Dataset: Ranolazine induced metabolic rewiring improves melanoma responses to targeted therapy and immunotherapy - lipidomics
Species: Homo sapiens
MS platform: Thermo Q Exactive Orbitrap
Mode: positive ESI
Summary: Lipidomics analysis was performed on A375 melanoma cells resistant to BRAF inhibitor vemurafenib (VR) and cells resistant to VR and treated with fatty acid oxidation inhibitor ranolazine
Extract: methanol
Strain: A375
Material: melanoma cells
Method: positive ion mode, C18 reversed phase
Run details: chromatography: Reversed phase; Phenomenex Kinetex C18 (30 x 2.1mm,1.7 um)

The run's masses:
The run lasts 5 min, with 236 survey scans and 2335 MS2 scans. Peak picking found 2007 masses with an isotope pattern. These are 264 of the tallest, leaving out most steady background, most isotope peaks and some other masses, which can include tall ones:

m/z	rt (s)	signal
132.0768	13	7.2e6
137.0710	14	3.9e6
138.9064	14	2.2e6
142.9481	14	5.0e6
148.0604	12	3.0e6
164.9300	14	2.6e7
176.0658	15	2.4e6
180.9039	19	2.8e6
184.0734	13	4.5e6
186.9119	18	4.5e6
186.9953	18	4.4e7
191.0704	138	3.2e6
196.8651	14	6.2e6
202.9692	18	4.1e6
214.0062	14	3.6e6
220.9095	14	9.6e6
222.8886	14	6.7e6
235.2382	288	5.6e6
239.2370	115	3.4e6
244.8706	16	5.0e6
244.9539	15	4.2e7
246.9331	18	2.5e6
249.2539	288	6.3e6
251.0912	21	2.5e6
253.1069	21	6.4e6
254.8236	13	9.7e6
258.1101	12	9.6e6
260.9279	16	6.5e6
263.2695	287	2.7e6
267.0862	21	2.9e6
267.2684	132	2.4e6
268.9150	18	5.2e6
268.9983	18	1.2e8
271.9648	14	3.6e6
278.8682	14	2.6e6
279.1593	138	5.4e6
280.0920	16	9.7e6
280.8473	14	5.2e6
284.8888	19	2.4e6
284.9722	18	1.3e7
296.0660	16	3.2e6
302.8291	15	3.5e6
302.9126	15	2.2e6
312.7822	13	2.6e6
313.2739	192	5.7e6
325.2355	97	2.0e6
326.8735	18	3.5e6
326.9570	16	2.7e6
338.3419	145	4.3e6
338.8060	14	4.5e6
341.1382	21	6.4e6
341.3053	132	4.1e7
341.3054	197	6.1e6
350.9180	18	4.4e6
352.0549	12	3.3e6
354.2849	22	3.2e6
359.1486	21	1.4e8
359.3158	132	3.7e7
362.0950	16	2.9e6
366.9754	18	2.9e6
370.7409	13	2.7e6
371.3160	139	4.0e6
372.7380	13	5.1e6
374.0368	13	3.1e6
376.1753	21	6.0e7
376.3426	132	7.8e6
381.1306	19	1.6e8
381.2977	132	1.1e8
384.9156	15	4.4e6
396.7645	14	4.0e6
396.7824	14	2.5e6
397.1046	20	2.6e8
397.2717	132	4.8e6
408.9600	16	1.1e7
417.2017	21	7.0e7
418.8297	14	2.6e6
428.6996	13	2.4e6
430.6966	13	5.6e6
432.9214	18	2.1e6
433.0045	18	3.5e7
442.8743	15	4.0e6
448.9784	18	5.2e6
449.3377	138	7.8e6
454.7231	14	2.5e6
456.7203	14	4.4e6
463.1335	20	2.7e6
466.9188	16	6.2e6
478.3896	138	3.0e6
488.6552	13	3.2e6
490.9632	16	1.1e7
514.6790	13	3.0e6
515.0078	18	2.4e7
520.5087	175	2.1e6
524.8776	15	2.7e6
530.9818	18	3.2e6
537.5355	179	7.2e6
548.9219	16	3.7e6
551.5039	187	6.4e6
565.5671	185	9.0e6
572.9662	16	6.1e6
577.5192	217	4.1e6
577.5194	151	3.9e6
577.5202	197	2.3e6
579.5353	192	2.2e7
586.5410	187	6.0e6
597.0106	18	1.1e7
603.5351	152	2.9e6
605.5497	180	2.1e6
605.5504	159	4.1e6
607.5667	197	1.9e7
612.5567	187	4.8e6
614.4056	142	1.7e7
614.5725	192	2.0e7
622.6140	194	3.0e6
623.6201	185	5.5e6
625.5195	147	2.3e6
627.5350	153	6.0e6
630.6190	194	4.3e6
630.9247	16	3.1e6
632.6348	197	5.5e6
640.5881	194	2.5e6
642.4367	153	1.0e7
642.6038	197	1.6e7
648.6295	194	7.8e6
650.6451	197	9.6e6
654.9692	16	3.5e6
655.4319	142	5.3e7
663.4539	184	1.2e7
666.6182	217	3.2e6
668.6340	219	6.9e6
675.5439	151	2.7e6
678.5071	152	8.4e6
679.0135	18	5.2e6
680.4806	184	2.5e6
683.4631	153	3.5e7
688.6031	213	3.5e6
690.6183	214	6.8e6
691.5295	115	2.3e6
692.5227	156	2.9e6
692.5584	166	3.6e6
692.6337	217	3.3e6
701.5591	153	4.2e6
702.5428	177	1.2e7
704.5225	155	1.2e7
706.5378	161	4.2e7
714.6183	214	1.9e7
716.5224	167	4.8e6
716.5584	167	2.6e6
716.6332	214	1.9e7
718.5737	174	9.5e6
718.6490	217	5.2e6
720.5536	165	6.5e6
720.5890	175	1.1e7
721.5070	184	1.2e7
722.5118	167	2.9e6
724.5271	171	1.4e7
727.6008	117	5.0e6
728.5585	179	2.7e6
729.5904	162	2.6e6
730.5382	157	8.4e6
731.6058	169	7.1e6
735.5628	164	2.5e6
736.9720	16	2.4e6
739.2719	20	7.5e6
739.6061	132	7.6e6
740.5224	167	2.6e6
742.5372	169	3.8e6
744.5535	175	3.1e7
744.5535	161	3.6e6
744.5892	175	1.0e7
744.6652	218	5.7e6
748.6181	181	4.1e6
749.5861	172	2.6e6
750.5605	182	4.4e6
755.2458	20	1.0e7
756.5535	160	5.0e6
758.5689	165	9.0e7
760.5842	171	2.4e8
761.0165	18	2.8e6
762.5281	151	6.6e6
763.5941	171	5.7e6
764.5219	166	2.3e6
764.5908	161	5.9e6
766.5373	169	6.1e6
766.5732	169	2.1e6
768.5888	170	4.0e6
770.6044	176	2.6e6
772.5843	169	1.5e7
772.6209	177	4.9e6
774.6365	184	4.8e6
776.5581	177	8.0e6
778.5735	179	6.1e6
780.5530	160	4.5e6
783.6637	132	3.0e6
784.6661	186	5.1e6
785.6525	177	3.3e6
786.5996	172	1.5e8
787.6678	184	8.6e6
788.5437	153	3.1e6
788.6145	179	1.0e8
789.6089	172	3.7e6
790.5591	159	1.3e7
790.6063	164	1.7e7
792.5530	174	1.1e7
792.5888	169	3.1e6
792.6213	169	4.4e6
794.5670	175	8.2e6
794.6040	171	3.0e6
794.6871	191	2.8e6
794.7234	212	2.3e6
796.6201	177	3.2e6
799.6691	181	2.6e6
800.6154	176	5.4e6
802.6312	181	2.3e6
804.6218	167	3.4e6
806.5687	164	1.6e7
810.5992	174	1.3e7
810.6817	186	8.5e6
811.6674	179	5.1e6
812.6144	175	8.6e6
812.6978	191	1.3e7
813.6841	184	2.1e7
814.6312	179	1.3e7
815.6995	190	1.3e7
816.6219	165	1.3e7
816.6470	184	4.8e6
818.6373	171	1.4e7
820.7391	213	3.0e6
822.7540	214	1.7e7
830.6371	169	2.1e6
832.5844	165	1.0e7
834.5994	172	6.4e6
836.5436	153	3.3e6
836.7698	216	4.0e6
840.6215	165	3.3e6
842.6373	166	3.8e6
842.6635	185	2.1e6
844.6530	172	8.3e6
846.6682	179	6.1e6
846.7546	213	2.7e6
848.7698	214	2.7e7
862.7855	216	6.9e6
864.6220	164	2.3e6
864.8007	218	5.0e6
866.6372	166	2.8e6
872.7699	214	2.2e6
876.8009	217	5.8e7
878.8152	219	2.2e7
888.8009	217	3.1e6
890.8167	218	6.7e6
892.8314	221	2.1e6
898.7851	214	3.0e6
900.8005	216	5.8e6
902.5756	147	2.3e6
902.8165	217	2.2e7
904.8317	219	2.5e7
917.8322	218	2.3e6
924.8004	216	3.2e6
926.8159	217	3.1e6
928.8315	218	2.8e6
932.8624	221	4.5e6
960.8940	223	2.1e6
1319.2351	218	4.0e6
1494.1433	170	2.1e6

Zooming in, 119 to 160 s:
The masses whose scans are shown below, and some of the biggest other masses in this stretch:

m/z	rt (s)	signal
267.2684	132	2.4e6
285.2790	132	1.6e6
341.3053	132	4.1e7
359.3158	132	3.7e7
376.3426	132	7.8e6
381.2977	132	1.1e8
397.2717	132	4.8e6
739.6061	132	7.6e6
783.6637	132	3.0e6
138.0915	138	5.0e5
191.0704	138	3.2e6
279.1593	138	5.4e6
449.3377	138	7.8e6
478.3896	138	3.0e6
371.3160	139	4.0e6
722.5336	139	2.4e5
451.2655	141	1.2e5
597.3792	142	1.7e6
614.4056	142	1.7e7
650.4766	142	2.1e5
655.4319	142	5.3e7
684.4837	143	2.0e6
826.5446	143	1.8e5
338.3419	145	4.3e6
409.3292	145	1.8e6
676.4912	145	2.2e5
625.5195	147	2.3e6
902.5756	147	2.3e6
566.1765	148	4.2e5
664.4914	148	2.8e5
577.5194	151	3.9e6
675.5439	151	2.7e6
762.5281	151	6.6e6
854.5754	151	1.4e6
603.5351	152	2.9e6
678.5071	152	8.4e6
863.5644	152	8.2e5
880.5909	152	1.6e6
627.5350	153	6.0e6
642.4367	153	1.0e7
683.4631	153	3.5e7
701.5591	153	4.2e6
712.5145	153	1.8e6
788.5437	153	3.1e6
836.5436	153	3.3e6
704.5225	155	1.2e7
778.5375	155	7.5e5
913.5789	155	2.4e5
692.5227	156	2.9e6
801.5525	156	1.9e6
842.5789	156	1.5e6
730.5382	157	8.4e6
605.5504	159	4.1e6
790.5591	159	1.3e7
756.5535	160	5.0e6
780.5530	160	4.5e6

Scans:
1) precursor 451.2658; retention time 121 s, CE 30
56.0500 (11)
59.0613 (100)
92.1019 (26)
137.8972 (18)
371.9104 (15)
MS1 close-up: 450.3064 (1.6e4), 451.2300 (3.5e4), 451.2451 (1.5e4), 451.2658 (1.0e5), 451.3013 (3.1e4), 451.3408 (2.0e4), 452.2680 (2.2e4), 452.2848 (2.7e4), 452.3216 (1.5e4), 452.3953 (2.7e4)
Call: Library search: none. No formula scored well. By mass alone: 59.0613 C2H7N2+, 56.0500 C3H6N+. The spectrum may be mixed.

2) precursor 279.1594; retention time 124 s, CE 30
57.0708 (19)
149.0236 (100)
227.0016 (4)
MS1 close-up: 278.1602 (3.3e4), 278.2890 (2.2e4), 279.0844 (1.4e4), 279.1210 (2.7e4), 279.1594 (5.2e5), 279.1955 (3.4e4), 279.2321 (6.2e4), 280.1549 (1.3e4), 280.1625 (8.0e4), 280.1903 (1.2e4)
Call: Tentatively Diisobutyl phthalate, CC(C)COC(=O)c1ccccc1C(=O)OCC(C)C or a related isomer (C16H22O4, [M+H]+).
Annotated peaks:
  149.0236 C8H5O3+ (C8H18O lost)
  57.0708 C4H9+

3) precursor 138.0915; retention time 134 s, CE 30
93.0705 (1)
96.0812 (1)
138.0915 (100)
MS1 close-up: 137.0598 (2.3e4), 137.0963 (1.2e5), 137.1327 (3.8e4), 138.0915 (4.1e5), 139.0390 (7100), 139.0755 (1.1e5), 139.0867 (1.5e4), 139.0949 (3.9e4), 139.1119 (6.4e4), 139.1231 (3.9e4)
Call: Ion formula C8H12NO+; adduct and structure open. This scan alone may not settle the call.
Annotated peaks:
  138.0915 precursor
  96.0812 C6H10N+ (C2H2O lost)
  93.0705 C7H9+ (CH3NO lost)

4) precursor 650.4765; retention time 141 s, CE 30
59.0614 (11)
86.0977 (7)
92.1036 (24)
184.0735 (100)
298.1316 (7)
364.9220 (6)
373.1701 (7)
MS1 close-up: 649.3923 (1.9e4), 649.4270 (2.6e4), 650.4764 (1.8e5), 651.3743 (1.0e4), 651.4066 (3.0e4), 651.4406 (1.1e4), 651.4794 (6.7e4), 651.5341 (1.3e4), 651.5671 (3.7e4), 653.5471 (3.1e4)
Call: [M+H]+ of PC 26:0, C34H68NO8P (rule-based lipid annotation).
Annotated peaks:
  184.0735 C5H15NO4P+
  86.0977 C5H12N+

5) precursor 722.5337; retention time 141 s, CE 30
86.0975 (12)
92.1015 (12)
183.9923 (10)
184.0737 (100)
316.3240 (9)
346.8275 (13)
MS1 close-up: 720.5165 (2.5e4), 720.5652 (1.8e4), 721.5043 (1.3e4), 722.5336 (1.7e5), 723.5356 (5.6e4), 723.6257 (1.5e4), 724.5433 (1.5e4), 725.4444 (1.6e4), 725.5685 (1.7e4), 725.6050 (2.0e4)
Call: Ion C38H77NO9P+, likely [M+H]+ of C38H76NO9P; structure open. Class: Glycerophospholipids.
Annotated peaks:
  316.3240 C19H42NO2+
  184.0737 C5H15NO4P+
  86.0975 C5H12N+

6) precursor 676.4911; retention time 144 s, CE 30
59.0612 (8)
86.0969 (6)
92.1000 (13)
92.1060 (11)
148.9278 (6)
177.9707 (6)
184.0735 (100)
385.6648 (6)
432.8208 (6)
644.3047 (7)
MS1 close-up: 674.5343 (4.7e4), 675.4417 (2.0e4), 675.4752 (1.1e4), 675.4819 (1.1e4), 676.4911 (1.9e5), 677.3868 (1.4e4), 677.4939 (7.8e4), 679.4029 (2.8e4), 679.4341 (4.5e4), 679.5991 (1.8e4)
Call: PC 28:1, C36H70NO8P, [M+H]+; phosphatidylcholine by its class-specific fragments.
Annotated peaks:
  86.0969 C5H12N+

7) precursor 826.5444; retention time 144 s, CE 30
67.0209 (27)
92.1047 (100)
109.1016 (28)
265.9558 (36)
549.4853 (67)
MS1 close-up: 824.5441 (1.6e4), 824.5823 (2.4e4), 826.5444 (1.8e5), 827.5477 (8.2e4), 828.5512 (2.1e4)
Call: Best ion formula, uncertain: C41H81NO13P+. Class: Glycerophospholipids.
Annotated peaks:
  265.9558 C2H5NO12P+
  109.1016 C8H13+

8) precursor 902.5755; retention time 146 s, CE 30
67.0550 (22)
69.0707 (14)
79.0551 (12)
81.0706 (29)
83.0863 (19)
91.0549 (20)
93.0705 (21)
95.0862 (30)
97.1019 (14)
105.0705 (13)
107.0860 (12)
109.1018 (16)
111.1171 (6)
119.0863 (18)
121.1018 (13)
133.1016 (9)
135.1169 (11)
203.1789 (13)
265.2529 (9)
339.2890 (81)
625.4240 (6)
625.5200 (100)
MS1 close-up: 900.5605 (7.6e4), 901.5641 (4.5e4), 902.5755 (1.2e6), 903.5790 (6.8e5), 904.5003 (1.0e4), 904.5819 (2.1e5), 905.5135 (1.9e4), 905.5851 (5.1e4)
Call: Fragments are those of a phosphatidylinositol. Mass fits PI 38:5, C47H81O13P, as [M+NH4]+.
Annotated peaks:
  625.5200 C34H74O7P+
  625.4240 C35H62O7P+
  135.1169 C10H15+
  133.1016 C10H13+
  121.1018 C9H13+
  119.0863 C9H11+
  111.1171 C8H15+
  109.1018 C8H13+
  107.0860 C8H11+
  105.0705 C8H9+
  97.1019 C7H13+
  95.0862 C7H11+
  93.0705 C7H9+
  91.0549 C7H7+
  83.0863 C6H11+
  81.0706 C6H9+
  79.0551 C6H7+
  69.0707 C5H9+
  67.0550 C5H7+

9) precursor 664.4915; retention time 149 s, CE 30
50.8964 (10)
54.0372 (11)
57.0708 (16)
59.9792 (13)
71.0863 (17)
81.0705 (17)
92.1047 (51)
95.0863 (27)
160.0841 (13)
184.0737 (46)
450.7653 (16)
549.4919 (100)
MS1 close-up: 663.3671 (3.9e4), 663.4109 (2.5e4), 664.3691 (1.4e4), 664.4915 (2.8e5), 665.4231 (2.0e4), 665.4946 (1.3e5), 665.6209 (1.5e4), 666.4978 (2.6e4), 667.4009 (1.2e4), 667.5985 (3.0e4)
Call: Ion formula C35H71NO8P+; adduct and structure open. Class: Glycerophospholipids.
Annotated peaks:
  184.0737 C5H15NO4P+
  95.0863 C7H11+
  81.0705 C6H9+
  71.0863 C5H11+
  57.0708 C4H9+

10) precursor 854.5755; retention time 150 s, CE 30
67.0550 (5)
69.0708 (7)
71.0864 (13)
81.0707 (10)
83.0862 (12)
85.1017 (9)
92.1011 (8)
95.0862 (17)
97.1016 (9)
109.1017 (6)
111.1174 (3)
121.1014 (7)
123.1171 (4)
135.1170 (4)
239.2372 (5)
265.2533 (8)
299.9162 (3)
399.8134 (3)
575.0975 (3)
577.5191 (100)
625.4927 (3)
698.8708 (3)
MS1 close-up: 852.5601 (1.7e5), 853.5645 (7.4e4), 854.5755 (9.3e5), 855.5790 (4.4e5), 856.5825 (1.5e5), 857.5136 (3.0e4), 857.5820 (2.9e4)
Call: phosphatidylinositol; PI 34:1; C43H81O13P; [M+NH4]+.
Annotated peaks:
  265.2533 C18H33O+
  123.1171 C9H15+
  121.1014 C9H13+
  109.1017 C8H13+
  97.1016 C7H13+
  95.0862 C7H11+
  85.1017 C6H13+
  83.0862 C6H11+
  81.0707 C6H9+
  71.0864 C5H11+
  69.0708 C5H9+
  67.0550 C5H7+

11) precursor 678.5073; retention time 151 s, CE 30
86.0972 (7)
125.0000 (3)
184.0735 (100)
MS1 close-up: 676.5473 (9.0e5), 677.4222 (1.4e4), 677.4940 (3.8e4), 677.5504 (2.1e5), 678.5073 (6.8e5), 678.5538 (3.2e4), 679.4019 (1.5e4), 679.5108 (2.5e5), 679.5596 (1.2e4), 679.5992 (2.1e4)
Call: Ion formula C36H73NO8P+; adduct and structure open. Class: Glycerophospholipids.
Annotated peaks:
  86.0972 C5H12N+

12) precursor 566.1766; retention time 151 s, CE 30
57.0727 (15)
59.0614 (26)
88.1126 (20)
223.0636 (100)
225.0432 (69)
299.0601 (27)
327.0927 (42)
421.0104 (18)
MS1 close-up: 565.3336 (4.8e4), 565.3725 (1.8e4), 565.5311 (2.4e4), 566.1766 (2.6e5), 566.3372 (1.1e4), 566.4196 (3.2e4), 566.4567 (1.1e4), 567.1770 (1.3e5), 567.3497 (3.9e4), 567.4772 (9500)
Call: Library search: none. No formula scored well. By mass alone: 88.1126 C5H14N+, 59.0614 C2H7N2+.

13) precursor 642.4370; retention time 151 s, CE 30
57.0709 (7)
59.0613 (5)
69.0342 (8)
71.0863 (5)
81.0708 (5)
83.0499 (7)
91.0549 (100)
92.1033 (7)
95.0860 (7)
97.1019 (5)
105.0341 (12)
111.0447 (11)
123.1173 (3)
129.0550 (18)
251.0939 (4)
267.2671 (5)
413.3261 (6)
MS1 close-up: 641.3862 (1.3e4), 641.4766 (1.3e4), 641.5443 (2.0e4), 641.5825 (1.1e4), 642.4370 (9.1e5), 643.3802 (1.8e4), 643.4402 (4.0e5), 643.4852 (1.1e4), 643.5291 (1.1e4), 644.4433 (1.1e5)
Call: Ion C38H60NO7+, likely [M+NH4]+ of C38H56O7; structure open.
Annotated peaks:
  129.0550 C6H9O3+
  111.0447 C6H7O2+
  105.0341 C7H5O+
  97.1019 C7H13+
  95.0860 C7H11+
  91.0549 C7H7+
  83.0499 C5H7O+
  81.0708 C6H9+
  71.0863 C5H11+
  69.0342 C4H5O+
  57.0709 C4H9+

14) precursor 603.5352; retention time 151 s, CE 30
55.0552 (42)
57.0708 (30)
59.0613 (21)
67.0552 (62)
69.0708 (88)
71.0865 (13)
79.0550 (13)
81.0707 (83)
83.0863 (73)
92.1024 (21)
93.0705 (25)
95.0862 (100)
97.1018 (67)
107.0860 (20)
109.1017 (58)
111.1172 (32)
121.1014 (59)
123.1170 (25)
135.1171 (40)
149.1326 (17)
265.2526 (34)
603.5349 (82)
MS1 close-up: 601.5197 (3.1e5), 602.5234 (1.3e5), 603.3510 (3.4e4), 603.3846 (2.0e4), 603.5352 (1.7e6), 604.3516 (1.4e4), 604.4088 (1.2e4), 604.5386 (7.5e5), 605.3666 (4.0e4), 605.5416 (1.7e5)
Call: Ion formula C39H71O4+; adduct and structure open. Class: Glycerolipids.
Annotated peaks:
  603.5349 precursor
  149.1326 C11H17+
  135.1171 C10H15+
  123.1170 C9H15+
  121.1014 C9H13+
  111.1172 C8H15+
  109.1017 C8H13+
  107.0860 C8H11+
  97.1018 C7H13+
  95.0862 C7H11+
  93.0705 C7H9+
  83.0863 C6H11+
  81.0707 C6H9+
  79.0550 C6H7+
  71.0865 C5H11+
  69.0708 C5H9+
  67.0552 C5H7+
  57.0708 C4H9+
  55.0552 C4H7+

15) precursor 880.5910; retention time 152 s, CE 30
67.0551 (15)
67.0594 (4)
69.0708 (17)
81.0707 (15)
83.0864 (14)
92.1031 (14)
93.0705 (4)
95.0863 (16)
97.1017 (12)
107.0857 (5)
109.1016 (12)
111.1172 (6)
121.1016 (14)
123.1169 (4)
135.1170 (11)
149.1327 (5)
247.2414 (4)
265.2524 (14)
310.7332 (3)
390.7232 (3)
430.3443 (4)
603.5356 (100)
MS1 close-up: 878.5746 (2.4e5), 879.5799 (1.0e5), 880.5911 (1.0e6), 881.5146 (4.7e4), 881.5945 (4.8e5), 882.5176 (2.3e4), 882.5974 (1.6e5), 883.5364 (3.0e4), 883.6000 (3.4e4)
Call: [M+NH4]+ of PI 36:2, C45H83O13P (rule-based lipid annotation). Sum composition; the individual chains are not resolved.
Annotated peaks:
  149.1327 C11H17+
  135.1170 C10H15+
  123.1169 C9H15+
  121.1016 C9H13+
  111.1172 C8H15+
  109.1016 C8H13+
  107.0857 C8H11+
  97.1017 C7H13+
  95.0863 C7H11+
  93.0705 C7H9+
  83.0864 C6H11+
  81.0707 C6H9+
  69.0708 C5H9+
  67.0551 C5H7+

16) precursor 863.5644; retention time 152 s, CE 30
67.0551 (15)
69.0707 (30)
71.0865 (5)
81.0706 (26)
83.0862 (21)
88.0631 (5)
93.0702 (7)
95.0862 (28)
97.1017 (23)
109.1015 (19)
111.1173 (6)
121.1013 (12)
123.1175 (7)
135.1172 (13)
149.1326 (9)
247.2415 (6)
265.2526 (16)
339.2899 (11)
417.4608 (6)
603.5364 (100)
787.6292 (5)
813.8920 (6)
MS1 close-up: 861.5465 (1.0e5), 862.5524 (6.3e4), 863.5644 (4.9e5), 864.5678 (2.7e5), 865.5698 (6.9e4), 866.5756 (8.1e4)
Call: Elutes with scan 15, and together they fit one molecule, C45H83O13P, as [M+NH4]+ there and [M+H]+ here. So this ion is probably C45H84O13P+.
Annotated peaks:
  603.5364 C39H71O4+
  149.1326 C11H17+
  135.1172 C10H15+
  123.1175 C9H15+
  121.1013 C9H13+
  111.1173 C8H15+
  109.1015 C8H13+
  97.1017 C7H13+
  95.0862 C7H11+
  93.0702 C7H9+
  83.0862 C6H11+
  81.0706 C6H9+
  71.0865 C5H11+
  69.0707 C5H9+
  67.0551 C5H7+

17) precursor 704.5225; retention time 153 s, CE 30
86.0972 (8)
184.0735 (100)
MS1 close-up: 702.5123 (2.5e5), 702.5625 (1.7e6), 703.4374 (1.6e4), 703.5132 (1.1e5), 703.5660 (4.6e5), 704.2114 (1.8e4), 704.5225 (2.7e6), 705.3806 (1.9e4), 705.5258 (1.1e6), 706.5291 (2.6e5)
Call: PC 30:1, C38H74NO8P, [M+H]+; phosphatidylcholine by its class-specific fragments.
Annotated peaks:
  184.0735 C5H15NO4P+
  86.0972 C5H12N+

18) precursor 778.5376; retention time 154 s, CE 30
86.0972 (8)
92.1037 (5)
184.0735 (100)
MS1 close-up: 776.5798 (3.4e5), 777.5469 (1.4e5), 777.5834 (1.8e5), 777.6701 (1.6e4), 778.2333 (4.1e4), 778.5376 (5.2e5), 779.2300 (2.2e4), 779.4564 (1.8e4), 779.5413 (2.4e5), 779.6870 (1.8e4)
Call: [M+H]+ of PC 36:6, C44H76NO8P (rule-based lipid annotation).
Annotated peaks:
  184.0735 C5H15NO4P+
  86.0972 C5H12N+

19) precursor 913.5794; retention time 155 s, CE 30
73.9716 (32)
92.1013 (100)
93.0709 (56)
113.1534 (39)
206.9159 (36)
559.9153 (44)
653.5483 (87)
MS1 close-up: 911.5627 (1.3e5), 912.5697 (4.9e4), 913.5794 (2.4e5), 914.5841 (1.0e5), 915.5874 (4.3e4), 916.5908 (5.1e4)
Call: Best ion formula, uncertain: C49H86O13P+. Much of the strong signal is not assigned to this ion.

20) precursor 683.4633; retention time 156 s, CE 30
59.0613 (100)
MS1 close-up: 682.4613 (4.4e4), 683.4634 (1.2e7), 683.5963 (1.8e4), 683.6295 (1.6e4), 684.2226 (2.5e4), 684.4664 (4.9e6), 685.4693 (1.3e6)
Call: Best ion formula, uncertain: C40H63N2O7+. Another ion of the same compound would help confirm this.
Annotated peaks:
  59.0613 C2H7N2+

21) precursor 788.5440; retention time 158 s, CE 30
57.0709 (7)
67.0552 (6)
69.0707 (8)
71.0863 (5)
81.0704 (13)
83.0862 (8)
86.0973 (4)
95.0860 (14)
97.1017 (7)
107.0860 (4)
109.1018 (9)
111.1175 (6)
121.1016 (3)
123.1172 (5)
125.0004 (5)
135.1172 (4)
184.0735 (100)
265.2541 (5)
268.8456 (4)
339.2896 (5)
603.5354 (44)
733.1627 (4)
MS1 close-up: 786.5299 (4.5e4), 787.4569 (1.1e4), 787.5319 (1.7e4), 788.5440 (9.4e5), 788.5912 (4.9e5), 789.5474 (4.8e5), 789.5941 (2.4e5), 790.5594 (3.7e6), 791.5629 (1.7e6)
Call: Best ion formula, uncertain: C40H80NNaO10P+. Another ion of the same compound would help confirm this.
Annotated peaks:
  603.5354 C37H72NaO4+ (C3H8NO6P lost)
  339.2896 C19H40NaO3+
  265.2541 C18H33O+
  123.1172 C9H15+
  111.1175 C8H15+
  109.1018 C8H13+
  97.1017 C7H13+
  95.0860 C7H11+
  83.0862 C6H11+
  81.0704 C6H9+
  71.0863 C5H11+
  69.0707 C5H9+
  67.0552 C5H7+
  57.0709 C4H9+

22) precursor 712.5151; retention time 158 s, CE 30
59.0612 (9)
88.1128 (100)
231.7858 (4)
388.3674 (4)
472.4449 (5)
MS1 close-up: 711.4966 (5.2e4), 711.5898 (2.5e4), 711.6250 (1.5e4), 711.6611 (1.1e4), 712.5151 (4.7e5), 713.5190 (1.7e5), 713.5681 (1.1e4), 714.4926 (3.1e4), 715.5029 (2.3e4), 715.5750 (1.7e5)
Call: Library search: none. No formula scored well. By mass alone: 88.1128 C5H14N+, 59.0612 C2H7N2+.

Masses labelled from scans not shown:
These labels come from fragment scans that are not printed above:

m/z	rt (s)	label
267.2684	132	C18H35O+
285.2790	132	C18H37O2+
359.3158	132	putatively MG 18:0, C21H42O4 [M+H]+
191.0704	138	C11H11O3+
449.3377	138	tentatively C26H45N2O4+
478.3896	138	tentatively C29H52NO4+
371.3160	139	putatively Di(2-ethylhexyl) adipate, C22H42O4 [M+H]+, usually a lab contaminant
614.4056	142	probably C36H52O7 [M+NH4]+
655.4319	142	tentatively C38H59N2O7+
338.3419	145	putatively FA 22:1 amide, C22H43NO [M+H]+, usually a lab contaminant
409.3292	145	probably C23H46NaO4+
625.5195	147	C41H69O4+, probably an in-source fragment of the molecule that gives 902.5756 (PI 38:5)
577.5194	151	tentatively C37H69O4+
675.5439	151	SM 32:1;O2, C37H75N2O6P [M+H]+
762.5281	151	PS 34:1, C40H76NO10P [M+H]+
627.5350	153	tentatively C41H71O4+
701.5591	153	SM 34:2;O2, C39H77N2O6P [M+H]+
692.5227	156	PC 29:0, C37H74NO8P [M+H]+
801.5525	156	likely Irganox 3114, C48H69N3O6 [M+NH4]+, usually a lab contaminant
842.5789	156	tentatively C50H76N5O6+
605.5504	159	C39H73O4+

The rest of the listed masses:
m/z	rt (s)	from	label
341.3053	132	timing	probably [M+H-H2O]+ of the molecule that gives 359.3158 (putatively MG 18:0)
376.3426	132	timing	probably [M+NH4]+ of the molecule that gives 359.3158 (putatively MG 18:0)
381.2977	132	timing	probably [M+Na]+ of the molecule that gives 359.3158 (putatively MG 18:0)
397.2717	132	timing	probably [M+K]+ of the molecule that gives 359.3158 (putatively MG 18:0)
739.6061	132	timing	probably [2M+Na]+ of the molecule that gives 359.3158 (putatively MG 18:0)
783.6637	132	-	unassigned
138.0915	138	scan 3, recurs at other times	probably C8H12NO+ (perhaps background, or a peak's tail)
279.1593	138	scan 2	tentatively Diisobutyl phthalate or an isomer, C16H22O4 [M+H]+, usually a lab contaminant
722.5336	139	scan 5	probably C38H76NO9P [M+H]+
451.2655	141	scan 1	unassigned
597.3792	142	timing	probably [M+H]+ of the molecule that gives 614.4056 (C36H52O7)
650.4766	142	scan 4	PC 26:0, C34H68NO8P [M+H]+
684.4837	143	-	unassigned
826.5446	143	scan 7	tentatively C41H81NO13P+
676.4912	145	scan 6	PC 28:1, C36H70NO8P [M+H]+
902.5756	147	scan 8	PI 38:5, C47H81O13P [M+NH4]+
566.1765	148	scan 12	unassigned
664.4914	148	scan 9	C35H71NO8P+
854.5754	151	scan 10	PI 34:1, C43H81O13P [M+NH4]+
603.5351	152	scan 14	C39H71O4+
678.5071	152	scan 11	C36H73NO8P+
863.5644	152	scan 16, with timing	probably [M+H]+ of the molecule that gives 880.5909 (PI 36:2)
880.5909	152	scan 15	PI 36:2, C45H83O13P [M+NH4]+
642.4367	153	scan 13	probably C38H56O7 [M+NH4]+
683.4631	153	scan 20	tentatively C40H63N2O7+
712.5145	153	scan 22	unassigned
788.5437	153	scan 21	tentatively C40H80NNaO10P+
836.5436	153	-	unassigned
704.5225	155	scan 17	PC 30:1, C38H74NO8P [M+H]+
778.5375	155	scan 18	PC 36:6, C44H76NO8P [M+H]+
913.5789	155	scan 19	tentatively C49H86O13P+ (the spectrum may be mixed)
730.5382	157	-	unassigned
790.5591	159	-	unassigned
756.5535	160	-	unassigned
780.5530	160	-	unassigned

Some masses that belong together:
- At 132 s, 6 masses probably come from one molecule, putatively MG 18:0 (C21H42O4): 359.3158 [M+H]+, 381.2977 [M+Na]+, 376.3426 [M+NH4]+, 397.2717 [M+K]+, 341.3053 [M+H-H2O]+ and 739.6061 [2M+Na]+.
- At 142 s, 2 masses probably come from one molecule, C36H52O7: 614.4056 [M+NH4]+ and 597.3792 [M+H]+.
- At 147 s, 2 masses probably come from one molecule, PI 38:5 (C47H81O13P): 902.5756 [M+NH4]+ and 625.5195 fragment.
- At 152 s, 2 masses probably come from one molecule, PI 36:2 (C45H83O13P): 880.5909 [M+NH4]+ and 863.5644 [M+H]+.